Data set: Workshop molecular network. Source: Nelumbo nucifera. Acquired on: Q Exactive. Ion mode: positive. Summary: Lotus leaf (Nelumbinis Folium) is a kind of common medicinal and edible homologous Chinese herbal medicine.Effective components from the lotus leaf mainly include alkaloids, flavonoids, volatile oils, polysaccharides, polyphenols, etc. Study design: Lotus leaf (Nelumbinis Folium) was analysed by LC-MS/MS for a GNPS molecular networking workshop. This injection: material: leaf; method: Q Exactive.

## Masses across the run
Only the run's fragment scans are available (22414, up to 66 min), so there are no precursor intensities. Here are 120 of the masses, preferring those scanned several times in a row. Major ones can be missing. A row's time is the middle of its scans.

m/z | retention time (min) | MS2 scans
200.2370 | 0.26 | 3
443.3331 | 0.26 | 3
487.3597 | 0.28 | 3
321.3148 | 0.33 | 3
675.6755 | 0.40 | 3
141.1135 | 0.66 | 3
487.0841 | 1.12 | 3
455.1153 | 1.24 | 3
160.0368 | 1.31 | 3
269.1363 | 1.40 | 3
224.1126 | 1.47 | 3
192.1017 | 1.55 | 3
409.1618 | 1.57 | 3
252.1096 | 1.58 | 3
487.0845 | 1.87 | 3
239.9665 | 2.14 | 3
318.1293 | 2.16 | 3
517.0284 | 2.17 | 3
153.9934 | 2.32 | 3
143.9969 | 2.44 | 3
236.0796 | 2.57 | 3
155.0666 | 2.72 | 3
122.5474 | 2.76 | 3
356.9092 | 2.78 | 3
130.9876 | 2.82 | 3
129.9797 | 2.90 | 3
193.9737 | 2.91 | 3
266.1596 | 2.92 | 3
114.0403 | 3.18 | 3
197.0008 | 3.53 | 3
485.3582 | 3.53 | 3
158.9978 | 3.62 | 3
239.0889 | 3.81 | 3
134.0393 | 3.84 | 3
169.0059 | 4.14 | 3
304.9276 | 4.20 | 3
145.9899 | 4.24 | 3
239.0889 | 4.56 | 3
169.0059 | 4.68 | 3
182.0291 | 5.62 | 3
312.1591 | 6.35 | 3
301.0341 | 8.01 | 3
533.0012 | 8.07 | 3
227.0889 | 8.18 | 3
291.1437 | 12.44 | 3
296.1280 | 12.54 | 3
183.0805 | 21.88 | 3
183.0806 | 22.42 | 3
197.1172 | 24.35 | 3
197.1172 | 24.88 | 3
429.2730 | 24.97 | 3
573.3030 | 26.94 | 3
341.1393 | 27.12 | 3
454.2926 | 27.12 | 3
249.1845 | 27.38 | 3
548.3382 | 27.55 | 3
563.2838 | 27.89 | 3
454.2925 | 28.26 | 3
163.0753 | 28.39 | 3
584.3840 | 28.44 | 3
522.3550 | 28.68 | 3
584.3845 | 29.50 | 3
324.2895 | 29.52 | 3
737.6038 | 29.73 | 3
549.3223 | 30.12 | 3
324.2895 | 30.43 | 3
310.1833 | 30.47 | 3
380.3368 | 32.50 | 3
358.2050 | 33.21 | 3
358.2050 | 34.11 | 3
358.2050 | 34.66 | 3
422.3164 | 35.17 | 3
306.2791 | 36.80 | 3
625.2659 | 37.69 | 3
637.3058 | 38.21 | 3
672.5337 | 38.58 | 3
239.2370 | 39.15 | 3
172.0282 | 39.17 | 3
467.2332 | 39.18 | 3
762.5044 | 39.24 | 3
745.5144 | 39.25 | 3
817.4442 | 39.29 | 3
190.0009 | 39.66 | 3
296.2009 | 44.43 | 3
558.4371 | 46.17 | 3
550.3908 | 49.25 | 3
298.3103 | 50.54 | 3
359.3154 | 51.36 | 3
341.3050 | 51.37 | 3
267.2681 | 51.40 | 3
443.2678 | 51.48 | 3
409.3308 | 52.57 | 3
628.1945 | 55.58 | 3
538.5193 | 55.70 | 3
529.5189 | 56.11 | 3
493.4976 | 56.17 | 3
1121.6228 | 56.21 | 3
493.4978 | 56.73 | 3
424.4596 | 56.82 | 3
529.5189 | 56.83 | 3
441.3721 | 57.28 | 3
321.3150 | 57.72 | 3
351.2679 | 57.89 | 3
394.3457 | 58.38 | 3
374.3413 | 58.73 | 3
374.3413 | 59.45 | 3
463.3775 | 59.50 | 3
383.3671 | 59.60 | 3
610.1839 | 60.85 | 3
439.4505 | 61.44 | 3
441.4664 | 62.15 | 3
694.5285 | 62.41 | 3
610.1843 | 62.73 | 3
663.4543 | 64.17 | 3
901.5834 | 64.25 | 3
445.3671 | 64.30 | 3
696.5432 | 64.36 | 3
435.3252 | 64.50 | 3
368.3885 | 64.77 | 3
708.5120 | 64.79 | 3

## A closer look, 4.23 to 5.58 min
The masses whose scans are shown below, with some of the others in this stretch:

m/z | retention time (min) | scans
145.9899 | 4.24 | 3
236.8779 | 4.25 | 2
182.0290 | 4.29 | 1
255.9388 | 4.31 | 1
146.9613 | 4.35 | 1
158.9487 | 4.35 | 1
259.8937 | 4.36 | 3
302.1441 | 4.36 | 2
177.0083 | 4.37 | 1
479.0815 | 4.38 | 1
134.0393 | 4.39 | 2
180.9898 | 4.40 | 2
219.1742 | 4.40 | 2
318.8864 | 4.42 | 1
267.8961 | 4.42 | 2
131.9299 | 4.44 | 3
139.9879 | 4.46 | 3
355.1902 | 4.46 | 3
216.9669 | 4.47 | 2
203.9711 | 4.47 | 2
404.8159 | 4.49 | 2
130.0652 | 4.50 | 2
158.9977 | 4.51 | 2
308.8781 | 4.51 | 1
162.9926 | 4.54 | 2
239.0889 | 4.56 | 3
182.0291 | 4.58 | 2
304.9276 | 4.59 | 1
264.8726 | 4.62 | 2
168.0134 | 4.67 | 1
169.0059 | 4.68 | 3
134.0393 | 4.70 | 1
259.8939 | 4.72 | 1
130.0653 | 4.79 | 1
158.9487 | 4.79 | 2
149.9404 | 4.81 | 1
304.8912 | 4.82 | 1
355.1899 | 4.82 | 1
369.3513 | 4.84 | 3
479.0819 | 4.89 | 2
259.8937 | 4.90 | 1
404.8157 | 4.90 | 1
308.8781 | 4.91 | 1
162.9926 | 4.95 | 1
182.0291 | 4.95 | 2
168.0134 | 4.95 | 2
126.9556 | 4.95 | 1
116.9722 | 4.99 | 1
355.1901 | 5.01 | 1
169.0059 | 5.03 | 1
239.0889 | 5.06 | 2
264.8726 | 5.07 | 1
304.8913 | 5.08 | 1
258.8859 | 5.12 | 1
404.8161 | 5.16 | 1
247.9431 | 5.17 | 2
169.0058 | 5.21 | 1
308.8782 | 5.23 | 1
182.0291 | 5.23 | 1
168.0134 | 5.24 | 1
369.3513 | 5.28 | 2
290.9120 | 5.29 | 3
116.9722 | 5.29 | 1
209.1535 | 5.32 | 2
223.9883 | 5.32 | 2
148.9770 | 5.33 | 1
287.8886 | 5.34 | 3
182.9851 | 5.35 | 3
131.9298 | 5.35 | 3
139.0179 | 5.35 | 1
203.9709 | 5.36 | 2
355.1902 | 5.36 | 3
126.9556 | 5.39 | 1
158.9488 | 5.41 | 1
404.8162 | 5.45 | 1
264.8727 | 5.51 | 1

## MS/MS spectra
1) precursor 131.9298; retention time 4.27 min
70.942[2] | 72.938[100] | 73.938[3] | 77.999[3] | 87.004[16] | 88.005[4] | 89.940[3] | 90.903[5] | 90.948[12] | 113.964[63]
Likely inorganic or metal-containing ion.

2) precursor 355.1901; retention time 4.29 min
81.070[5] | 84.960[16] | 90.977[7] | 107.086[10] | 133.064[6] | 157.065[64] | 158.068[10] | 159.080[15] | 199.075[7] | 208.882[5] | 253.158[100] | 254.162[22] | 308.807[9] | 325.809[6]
Likely formula C22H26O4 ([M+H]+, ion C22H27O4+). Class: Steroids and steroid derivatives.
Possible structures for C22H26O4 [M+H]+ (probability):
  CC(=O)Oc1ccc2c(c1)CCC1C2=CCC2(C)C(OC(C)=O)CCC12, p=0.35
  other, p=0.65
Fragment ions:
  81.070: C6H9+
  107.086: C8H11+
  133.064: C9H9O+
  157.065: C11H9O+
  159.080: C11H11O+
  199.075: C13H11O2+
  253.158: C18H21O+

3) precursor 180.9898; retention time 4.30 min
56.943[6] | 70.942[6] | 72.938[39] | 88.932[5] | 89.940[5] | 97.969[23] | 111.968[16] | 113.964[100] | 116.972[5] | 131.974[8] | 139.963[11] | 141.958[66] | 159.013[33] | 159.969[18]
Likely inorganic or metal-containing ion.

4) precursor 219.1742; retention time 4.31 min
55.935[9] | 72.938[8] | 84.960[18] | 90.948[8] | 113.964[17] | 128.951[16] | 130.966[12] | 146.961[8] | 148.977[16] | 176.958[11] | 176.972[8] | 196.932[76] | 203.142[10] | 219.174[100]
Ion formula probably C15H23O+. Some main peaks are unassigned, so the spectrum may be mixed.

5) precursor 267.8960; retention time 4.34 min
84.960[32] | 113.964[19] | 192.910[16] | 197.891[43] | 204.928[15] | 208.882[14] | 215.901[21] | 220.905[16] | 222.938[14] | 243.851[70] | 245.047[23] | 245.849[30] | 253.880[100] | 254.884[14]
Likely inorganic or metal-containing ion.

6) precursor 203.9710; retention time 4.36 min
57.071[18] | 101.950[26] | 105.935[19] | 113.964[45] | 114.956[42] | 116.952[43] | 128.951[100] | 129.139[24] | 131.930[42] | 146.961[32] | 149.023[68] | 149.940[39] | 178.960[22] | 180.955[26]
Likely inorganic or metal-containing ion.

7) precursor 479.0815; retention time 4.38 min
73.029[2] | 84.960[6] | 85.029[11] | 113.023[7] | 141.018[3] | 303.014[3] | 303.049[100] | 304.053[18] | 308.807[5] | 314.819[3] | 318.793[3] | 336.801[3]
Quercetin-3-O-glucuronide, C21H18O13, [M+H]+, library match (level 2). SMILES O=C(O)C1OC(Oc2c(-c3ccc(O)c(O)c3)oc3cc(O)cc(O)c3c2=O)C(O)C(O)C1O Stereochemistry is not determined. Class: Phenylpropanoids and polyketides > Flavonoids.
Fragment ions:
  73.029: C3H5O2+
  85.029: C4H5O2+
  113.023: C5H5O3+
  141.018: C6H5O4+
  303.049: C15H11O7+

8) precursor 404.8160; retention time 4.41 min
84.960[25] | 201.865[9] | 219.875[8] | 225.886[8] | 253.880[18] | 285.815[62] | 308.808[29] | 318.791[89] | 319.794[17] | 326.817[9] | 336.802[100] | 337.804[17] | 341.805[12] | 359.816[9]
Likely inorganic or metal-containing ion.

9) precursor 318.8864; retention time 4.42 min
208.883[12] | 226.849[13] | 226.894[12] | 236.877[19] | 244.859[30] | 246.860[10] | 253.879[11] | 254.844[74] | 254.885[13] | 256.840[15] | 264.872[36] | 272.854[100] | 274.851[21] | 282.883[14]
Likely inorganic or metal-containing ion.

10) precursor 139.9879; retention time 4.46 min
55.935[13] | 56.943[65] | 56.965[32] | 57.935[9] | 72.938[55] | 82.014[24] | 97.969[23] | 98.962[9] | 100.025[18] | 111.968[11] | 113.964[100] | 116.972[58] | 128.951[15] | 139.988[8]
Likely inorganic or metal-containing ion.

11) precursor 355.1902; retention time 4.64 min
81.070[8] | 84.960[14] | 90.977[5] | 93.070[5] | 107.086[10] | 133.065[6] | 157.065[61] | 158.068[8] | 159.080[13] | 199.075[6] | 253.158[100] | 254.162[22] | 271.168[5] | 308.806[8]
Likely formula C22H26O4 ([M+H]+, ion C22H27O4+). Class: Steroids and steroid derivatives.
Possible structures for C22H26O4 [M+H]+ (probability):
  CC(=O)Oc1ccc2c(c1)CCC1C2=CCC2(C)C(OC(C)=O)CCC12, p=0.36
  other, p=0.64
Fragment ions:
  81.070: C6H9+
  93.070: C7H9+
  107.086: C8H11+
  133.065: C9H9O+
  157.065: C11H9O+
  159.080: C11H11O+
  199.075: C13H11O2+
  253.158: C18H21O+

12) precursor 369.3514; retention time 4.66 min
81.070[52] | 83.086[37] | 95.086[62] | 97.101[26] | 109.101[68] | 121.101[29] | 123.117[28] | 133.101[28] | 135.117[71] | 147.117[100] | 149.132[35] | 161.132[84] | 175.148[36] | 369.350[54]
The ion is C27H45+. Class: Steroids and steroid derivatives.
Fragment ions:
  81.070: C6H9+
  83.086: C6H11+
  95.086: C7H11+
  97.101: C7H13+
  109.101: C8H13+
  121.101: C9H13+
  123.117: C9H15+
  133.101: C10H13+
  135.117: C10H15+
  147.117: C11H15+
  149.132: C11H17+
  161.132: C12H17+
  175.148: C13H19+
  369.350: precursor

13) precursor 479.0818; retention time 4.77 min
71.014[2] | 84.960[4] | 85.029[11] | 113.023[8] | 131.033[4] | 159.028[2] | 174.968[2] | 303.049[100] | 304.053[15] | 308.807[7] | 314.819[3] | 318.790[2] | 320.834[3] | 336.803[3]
Level 2: Quercetin-3-O-glucuronide | C21H18O13 | [M+H]+ | O=C(O)C1OC(Oc2c(-c3ccc(O)c(O)c3)oc3cc(O)cc(O)c3c2=O)C(O)C(O)C1O Stereochemistry is not determined. Belongs to Flavonoids.
Fragment ions:
  71.014: C3H3O2+
  85.029: C4H5O2+
  113.023: C5H5O3+
  131.033: C5H7O4+
  159.028: C6H7O5+
  303.049: C15H11O7+

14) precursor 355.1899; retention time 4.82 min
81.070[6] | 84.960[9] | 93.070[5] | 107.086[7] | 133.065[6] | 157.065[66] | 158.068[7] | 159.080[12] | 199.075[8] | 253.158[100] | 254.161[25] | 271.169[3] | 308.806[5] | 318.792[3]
Likely formula C22H26O4 ([M+H]+, ion C22H27O4+). Class: Steroids and steroid derivatives.
Possible structures for C22H26O4 [M+H]+ (probability):
  CC(=O)Oc1ccc2c(c1)CCC1C2=CCC2(C)C(OC(C)=O)CCC12, p=0.36
  other, p=0.64
Fragment ions:
  81.070: C6H9+
  93.070: C7H9+
  107.086: C8H11+
  133.065: C9H9O+
  157.065: C11H9O+
  159.080: C11H11O+
  199.075: C13H11O2+
  253.158: C18H21O+

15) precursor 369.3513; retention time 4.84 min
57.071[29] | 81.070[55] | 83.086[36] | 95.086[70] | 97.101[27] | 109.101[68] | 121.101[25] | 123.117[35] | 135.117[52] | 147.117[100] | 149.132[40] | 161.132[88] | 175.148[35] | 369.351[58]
The ion is C27H45+. Class: Steroids and steroid derivatives.
Fragment ions:
  57.071: C4H9+
  81.070: C6H9+
  83.086: C6H11+
  95.086: C7H11+
  97.101: C7H13+
  109.101: C8H13+
  121.101: C9H13+
  123.117: C9H15+
  135.117: C10H15+
  147.117: C11H15+
  149.132: C11H17+
  161.132: C12H17+
  175.148: C13H19+
  369.351: precursor

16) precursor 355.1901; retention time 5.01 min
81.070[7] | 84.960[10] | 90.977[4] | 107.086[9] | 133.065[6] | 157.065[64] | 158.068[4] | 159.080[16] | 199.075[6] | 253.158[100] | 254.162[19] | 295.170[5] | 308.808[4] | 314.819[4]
Likely formula C22H26O4 ([M+H]+, ion C22H27O4+). Class: Steroids and steroid derivatives.
Possible structures for C22H26O4 [M+H]+ (probability):
  CC(=O)Oc1ccc2c(c1)CCC1C2=CCC2(C)C(OC(C)=O)CCC12, p=0.36
  other, p=0.64
Fragment ions:
  81.070: C6H9+
  107.086: C8H11+
  133.065: C9H9O+
  157.065: C11H9O+
  159.080: C11H11O+
  199.075: C13H11O2+
  253.158: C18H21O+
  295.170: C20H23O2+ (loss of C2H4O2)

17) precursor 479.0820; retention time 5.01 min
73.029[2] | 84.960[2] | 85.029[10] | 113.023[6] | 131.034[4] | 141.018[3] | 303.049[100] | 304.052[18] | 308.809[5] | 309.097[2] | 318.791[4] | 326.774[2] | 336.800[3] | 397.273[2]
Quercetin-3-O-glucuronide, O=C(O)C1OC(Oc2c(-c3ccc(O)c(O)c3)oc3cc(O)cc(O)c3c2=O)C(O)C(O)C1O or a close isomer (C21H18O13, [M+H]+). Class: Flavonoids.
Possible structures for C21H18O13 [M+H]+ (probability):
  Quercetin-3-O-glucuronide, O=C(O)C1OC(Oc2c(-c3ccc(O)c(O)c3)oc3cc(O)cc(O)c3c2=O)C(O)C(O)C1O, p=0.42
  other, p=0.58
Fragment ions:
  85.029: C4H5O2+
  113.023: C5H5O3+
  303.049: C15H11O7+

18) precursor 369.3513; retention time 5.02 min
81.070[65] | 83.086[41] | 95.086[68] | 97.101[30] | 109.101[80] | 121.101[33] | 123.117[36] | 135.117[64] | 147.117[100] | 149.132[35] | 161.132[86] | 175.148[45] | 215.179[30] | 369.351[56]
The ion is C27H45+. Class: Steroids and steroid derivatives.
Fragment ions:
  81.070: C6H9+
  83.086: C6H11+
  95.086: C7H11+
  97.101: C7H13+
  109.101: C8H13+
  121.101: C9H13+
  123.117: C9H15+
  135.117: C10H15+
  147.117: C11H15+
  149.132: C11H17+
  161.132: C12H17+
  175.148: C13H19+
  215.179: C16H23+
  369.351: precursor

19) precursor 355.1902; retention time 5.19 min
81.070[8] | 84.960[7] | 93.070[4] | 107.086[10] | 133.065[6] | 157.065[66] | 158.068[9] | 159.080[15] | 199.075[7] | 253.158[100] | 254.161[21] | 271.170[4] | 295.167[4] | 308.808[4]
Likely formula C22H26O4 ([M+H]+, ion C22H27O4+). Class: Steroids and steroid derivatives.
Possible structures for C22H26O4 [M+H]+ (probability):
  CC(=O)Oc1ccc2c(c1)CCC1C2=CCC2(C)C(OC(C)=O)CCC12, p=0.36
  other, p=0.64
Fragment ions:
  81.070: C6H9+
  107.086: C8H11+
  133.065: C9H9O+
  157.065: C11H9O+
  159.080: C11H11O+
  199.075: C13H11O2+
  253.158: C18H21O+

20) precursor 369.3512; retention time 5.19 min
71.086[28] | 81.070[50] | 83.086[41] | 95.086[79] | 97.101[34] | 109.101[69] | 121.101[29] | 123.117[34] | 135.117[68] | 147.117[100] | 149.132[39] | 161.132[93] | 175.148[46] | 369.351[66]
The ion is C27H45+. Class: Steroids and steroid derivatives.
Possible structures (probability):
  Cholestan-3-One, CC(C)CCCC(C)C1CCC2C3CCC4CC(=O)CCC4(C)C3CCC12C as [M+H-H2O]+, p=0.18
  5-beta-cholestan-3-beta,6-beta-diol, CC(C)CCCC(C)C1CCC2C3CC(O)C4CC(O)CCC4(C)C3CCC12C as [M+H-2H2O]+, p=0.07
  5beta-cholestane-3alpha,7alpha-diol, CC(C)CCCC(C)C1CCC2C3C(O)CC4CC(O)CCC4(C)C3CCC12C as [M+H-2H2O]+, p=0.06
  5alpha-Hydroxycholesterol, CC(C)CCCC(C)C1CCC2C3CCC4(O)CC(O)CCC4(C)C3CCC12C as [M+H-2H2O]+, p=0.06
  CC(C)CCCC(C)C1CCC2C3CCC4CC(O)CC(O)C4(C)C3CCC12C as [M+H-2H2O]+, p=0.05
  other, p=0.58
Fragment ions:
  71.086: C5H11+
  81.070: C6H9+
  83.086: C6H11+
  95.086: C7H11+
  97.101: C7H13+
  109.101: C8H13+
  121.101: C9H13+
  123.117: C9H15+
  135.117: C10H15+
  147.117: C11H15+
  149.132: C11H17+
  161.132: C12H17+
  175.148: C13H19+
  369.351: precursor

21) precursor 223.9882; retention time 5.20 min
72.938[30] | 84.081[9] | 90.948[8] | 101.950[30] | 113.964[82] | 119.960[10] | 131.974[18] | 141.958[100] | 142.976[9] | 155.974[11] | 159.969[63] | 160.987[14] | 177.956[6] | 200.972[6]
Likely inorganic or metal-containing ion.

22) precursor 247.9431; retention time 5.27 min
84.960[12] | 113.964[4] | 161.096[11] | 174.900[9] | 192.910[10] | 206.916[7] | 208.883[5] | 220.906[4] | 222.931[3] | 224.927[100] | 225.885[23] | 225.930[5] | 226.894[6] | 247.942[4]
Likely inorganic or metal-containing ion.

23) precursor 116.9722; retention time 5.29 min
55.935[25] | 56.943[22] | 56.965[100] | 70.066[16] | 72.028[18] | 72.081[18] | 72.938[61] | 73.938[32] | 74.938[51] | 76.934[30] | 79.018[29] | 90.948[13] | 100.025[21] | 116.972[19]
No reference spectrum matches. No confident formula.

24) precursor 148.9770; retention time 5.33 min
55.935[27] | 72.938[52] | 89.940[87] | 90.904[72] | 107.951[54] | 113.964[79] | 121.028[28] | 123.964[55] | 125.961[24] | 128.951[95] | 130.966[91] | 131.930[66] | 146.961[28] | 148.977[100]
Likely inorganic or metal-containing ion.

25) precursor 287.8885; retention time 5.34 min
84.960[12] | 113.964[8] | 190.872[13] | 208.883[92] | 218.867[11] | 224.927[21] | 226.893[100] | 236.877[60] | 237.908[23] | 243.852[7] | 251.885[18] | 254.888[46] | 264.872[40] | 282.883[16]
Likely inorganic or metal-containing ion.

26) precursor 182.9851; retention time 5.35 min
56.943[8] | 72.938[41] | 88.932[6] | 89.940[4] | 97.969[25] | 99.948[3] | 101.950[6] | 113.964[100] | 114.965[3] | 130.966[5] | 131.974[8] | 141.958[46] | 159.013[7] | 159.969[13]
Likely inorganic or metal-containing ion.

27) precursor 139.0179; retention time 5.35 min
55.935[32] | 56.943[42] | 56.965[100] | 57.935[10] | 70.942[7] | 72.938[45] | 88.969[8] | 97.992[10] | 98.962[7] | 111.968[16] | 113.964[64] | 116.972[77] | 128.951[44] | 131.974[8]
Likely inorganic or metal-containing ion.

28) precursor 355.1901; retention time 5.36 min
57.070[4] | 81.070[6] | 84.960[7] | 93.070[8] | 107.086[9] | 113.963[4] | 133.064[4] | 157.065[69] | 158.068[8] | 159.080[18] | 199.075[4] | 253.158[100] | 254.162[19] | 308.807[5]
Likely formula C22H26O4 ([M+H]+, ion C22H27O4+). Class: Steroids and steroid derivatives.
Possible structures for C22H26O4 [M+H]+ (probability):
  CC(=O)Oc1ccc2c(c1)CCC1C2=CCC2(C)C(OC(C)=O)CCC12, p=0.37
  other, p=0.63
Fragment ions:
  81.070: C6H9+
  93.070: C7H9+
  107.086: C8H11+
  133.064: C9H9O+
  157.065: C11H9O+
  159.080: C11H11O+
  199.075: C13H11O2+
  253.158: C18H21O+

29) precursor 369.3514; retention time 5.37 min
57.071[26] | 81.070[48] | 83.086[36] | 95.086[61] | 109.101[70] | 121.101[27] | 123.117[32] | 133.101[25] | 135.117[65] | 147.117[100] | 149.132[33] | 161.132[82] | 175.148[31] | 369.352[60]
The ion is C27H45+. Class: Steroids and steroid derivatives.
Fragment ions:
  57.071: C4H9+
  81.070: C6H9+
  83.086: C6H11+
  95.086: C7H11+
  109.101: C8H13+
  121.101: C9H13+
  123.117: C9H15+
  133.101: C10H13+
  135.117: C10H15+
  147.117: C11H15+
  149.132: C11H17+
  161.132: C12H17+
  175.148: C13H19+
  369.352: precursor

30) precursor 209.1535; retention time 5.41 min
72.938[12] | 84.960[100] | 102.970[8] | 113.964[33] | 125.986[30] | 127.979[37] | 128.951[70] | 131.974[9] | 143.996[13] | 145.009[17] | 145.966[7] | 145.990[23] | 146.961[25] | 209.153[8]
Ion formula probably C13H21O2+. The call may need more than this one scan. Some main peaks are unassigned, so the spectrum may be mixed.

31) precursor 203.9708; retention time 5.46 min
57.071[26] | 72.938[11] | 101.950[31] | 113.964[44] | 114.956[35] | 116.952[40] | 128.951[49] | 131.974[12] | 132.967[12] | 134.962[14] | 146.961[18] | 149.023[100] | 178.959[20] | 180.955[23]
Likely inorganic or metal-containing ion.

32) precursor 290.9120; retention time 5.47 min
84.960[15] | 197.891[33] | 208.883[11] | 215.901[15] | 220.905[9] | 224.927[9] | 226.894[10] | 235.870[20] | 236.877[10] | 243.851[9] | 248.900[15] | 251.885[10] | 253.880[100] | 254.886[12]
Likely inorganic or metal-containing ion.

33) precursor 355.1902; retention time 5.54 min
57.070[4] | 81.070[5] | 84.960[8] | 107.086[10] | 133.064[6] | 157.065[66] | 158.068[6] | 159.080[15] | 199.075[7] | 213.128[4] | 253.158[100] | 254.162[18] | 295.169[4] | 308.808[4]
Likely formula C22H26O4 ([M+H]+, ion C22H27O4+). Class: Steroids and steroid derivatives.
Possible structures for C22H26O4 [M+H]+ (probability):
  CC(=O)Oc1ccc2c(c1)CCC1C2=CCC2(C)C(OC(C)=O)CCC12, p=0.37
  other, p=0.63
Fragment ions:
  81.070: C6H9+
  107.086: C8H11+
  133.064: C9H9O+
  157.065: C11H9O+
  159.080: C11H11O+
  253.158: C18H21O+
  295.169: C20H23O2+ (loss of C2H4O2)

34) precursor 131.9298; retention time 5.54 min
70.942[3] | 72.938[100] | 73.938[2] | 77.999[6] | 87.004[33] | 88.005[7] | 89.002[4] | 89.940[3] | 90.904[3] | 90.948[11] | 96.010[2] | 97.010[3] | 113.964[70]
Likely inorganic or metal-containing ion.

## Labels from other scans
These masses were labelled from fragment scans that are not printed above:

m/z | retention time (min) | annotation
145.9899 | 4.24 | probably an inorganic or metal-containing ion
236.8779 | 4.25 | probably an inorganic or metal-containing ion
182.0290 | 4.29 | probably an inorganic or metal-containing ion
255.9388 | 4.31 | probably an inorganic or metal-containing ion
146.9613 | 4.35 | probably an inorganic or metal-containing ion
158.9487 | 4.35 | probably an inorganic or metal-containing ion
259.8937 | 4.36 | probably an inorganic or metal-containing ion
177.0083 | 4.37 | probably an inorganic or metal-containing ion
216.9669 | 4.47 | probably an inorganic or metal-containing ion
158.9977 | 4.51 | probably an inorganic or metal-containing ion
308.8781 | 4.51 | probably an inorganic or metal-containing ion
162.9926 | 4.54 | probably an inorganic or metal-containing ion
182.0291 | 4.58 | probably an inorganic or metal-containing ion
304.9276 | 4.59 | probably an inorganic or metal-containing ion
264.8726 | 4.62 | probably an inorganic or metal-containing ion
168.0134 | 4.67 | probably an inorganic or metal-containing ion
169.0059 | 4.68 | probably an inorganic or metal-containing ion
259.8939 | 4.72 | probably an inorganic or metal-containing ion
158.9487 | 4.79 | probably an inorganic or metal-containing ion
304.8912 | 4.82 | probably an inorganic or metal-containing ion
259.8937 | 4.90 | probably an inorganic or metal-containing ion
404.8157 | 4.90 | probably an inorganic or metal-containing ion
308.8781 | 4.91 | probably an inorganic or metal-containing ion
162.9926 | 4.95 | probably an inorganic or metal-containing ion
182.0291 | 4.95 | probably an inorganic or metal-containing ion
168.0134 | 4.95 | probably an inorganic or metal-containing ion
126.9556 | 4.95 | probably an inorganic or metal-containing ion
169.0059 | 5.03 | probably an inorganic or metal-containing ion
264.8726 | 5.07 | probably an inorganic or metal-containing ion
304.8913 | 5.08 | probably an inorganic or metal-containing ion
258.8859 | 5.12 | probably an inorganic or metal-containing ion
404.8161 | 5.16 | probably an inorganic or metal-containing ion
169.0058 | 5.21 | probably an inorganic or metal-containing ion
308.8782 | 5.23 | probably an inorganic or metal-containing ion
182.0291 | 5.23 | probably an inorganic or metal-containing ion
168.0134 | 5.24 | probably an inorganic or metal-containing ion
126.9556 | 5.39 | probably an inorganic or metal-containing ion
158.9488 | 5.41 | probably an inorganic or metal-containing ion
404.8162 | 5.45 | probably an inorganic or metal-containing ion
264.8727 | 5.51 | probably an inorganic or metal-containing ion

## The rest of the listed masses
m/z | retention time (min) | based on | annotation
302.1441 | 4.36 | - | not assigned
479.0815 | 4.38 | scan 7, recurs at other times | putatively Quercetin-3-O-glucuronide or an isomer, C21H18O13 [M+H]+ (perhaps background, or a peak's tail)
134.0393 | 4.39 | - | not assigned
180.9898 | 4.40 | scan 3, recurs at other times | probably an inorganic or metal-containing ion (perhaps background, or a peak's tail)
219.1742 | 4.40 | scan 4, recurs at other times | tentatively C15H23O+ (the spectrum may be mixed) (perhaps background, or a peak's tail)
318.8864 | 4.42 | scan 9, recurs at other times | probably an inorganic or metal-containing ion (perhaps background, or a peak's tail)
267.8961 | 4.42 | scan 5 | probably an inorganic or metal-containing ion
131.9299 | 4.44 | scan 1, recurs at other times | probably an inorganic or metal-containing ion (perhaps background, or a peak's tail)
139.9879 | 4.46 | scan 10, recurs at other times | probably an inorganic or metal-containing ion (perhaps background, or a peak's tail)
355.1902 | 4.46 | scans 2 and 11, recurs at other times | probably C22H26O4 [M+H]+ (perhaps background, or a peak's tail)
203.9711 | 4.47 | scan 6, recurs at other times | probably an inorganic or metal-containing ion (perhaps background, or a peak's tail)
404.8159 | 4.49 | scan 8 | probably an inorganic or metal-containing ion
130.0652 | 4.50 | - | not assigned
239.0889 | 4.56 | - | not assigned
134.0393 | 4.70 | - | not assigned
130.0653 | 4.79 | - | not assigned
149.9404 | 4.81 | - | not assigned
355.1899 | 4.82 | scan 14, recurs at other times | probably C22H26O4 [M+H]+ (perhaps background, or a peak's tail)
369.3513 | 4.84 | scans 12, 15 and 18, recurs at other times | C27H45+ (perhaps background, or a peak's tail)
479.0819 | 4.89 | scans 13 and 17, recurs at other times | putatively Quercetin-3-O-glucuronide or an isomer, C21H18O13 [M+H]+ (perhaps background, or a peak's tail)
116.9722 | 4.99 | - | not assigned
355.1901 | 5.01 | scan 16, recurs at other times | probably C22H26O4 [M+H]+ (perhaps background, or a peak's tail)
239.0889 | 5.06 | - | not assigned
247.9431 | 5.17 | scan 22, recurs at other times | probably an inorganic or metal-containing ion (perhaps background, or a peak's tail)
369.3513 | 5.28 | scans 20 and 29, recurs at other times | C27H45+ (perhaps background, or a peak's tail)
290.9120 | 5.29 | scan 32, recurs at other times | probably an inorganic or metal-containing ion (perhaps background, or a peak's tail)
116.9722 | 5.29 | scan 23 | not assigned
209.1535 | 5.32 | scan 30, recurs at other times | tentatively C13H21O2+ (the spectrum may be mixed) (perhaps background, or a peak's tail)
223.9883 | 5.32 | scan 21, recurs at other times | probably an inorganic or metal-containing ion (perhaps background, or a peak's tail)
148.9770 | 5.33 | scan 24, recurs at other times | probably an inorganic or metal-containing ion (perhaps background, or a peak's tail)
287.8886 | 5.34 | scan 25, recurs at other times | probably an inorganic or metal-containing ion (perhaps background, or a peak's tail)
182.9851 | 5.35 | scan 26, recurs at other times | probably an inorganic or metal-containing ion (perhaps background, or a peak's tail)
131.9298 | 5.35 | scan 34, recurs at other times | probably an inorganic or metal-containing ion (perhaps background, or a peak's tail)
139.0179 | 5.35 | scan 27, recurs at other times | probably an inorganic or metal-containing ion (perhaps background, or a peak's tail)
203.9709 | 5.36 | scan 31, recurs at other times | probably an inorganic or metal-containing ion (perhaps background, or a peak's tail)
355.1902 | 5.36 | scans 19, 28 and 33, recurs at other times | probably C22H26O4 [M+H]+ (perhaps background, or a peak's tail)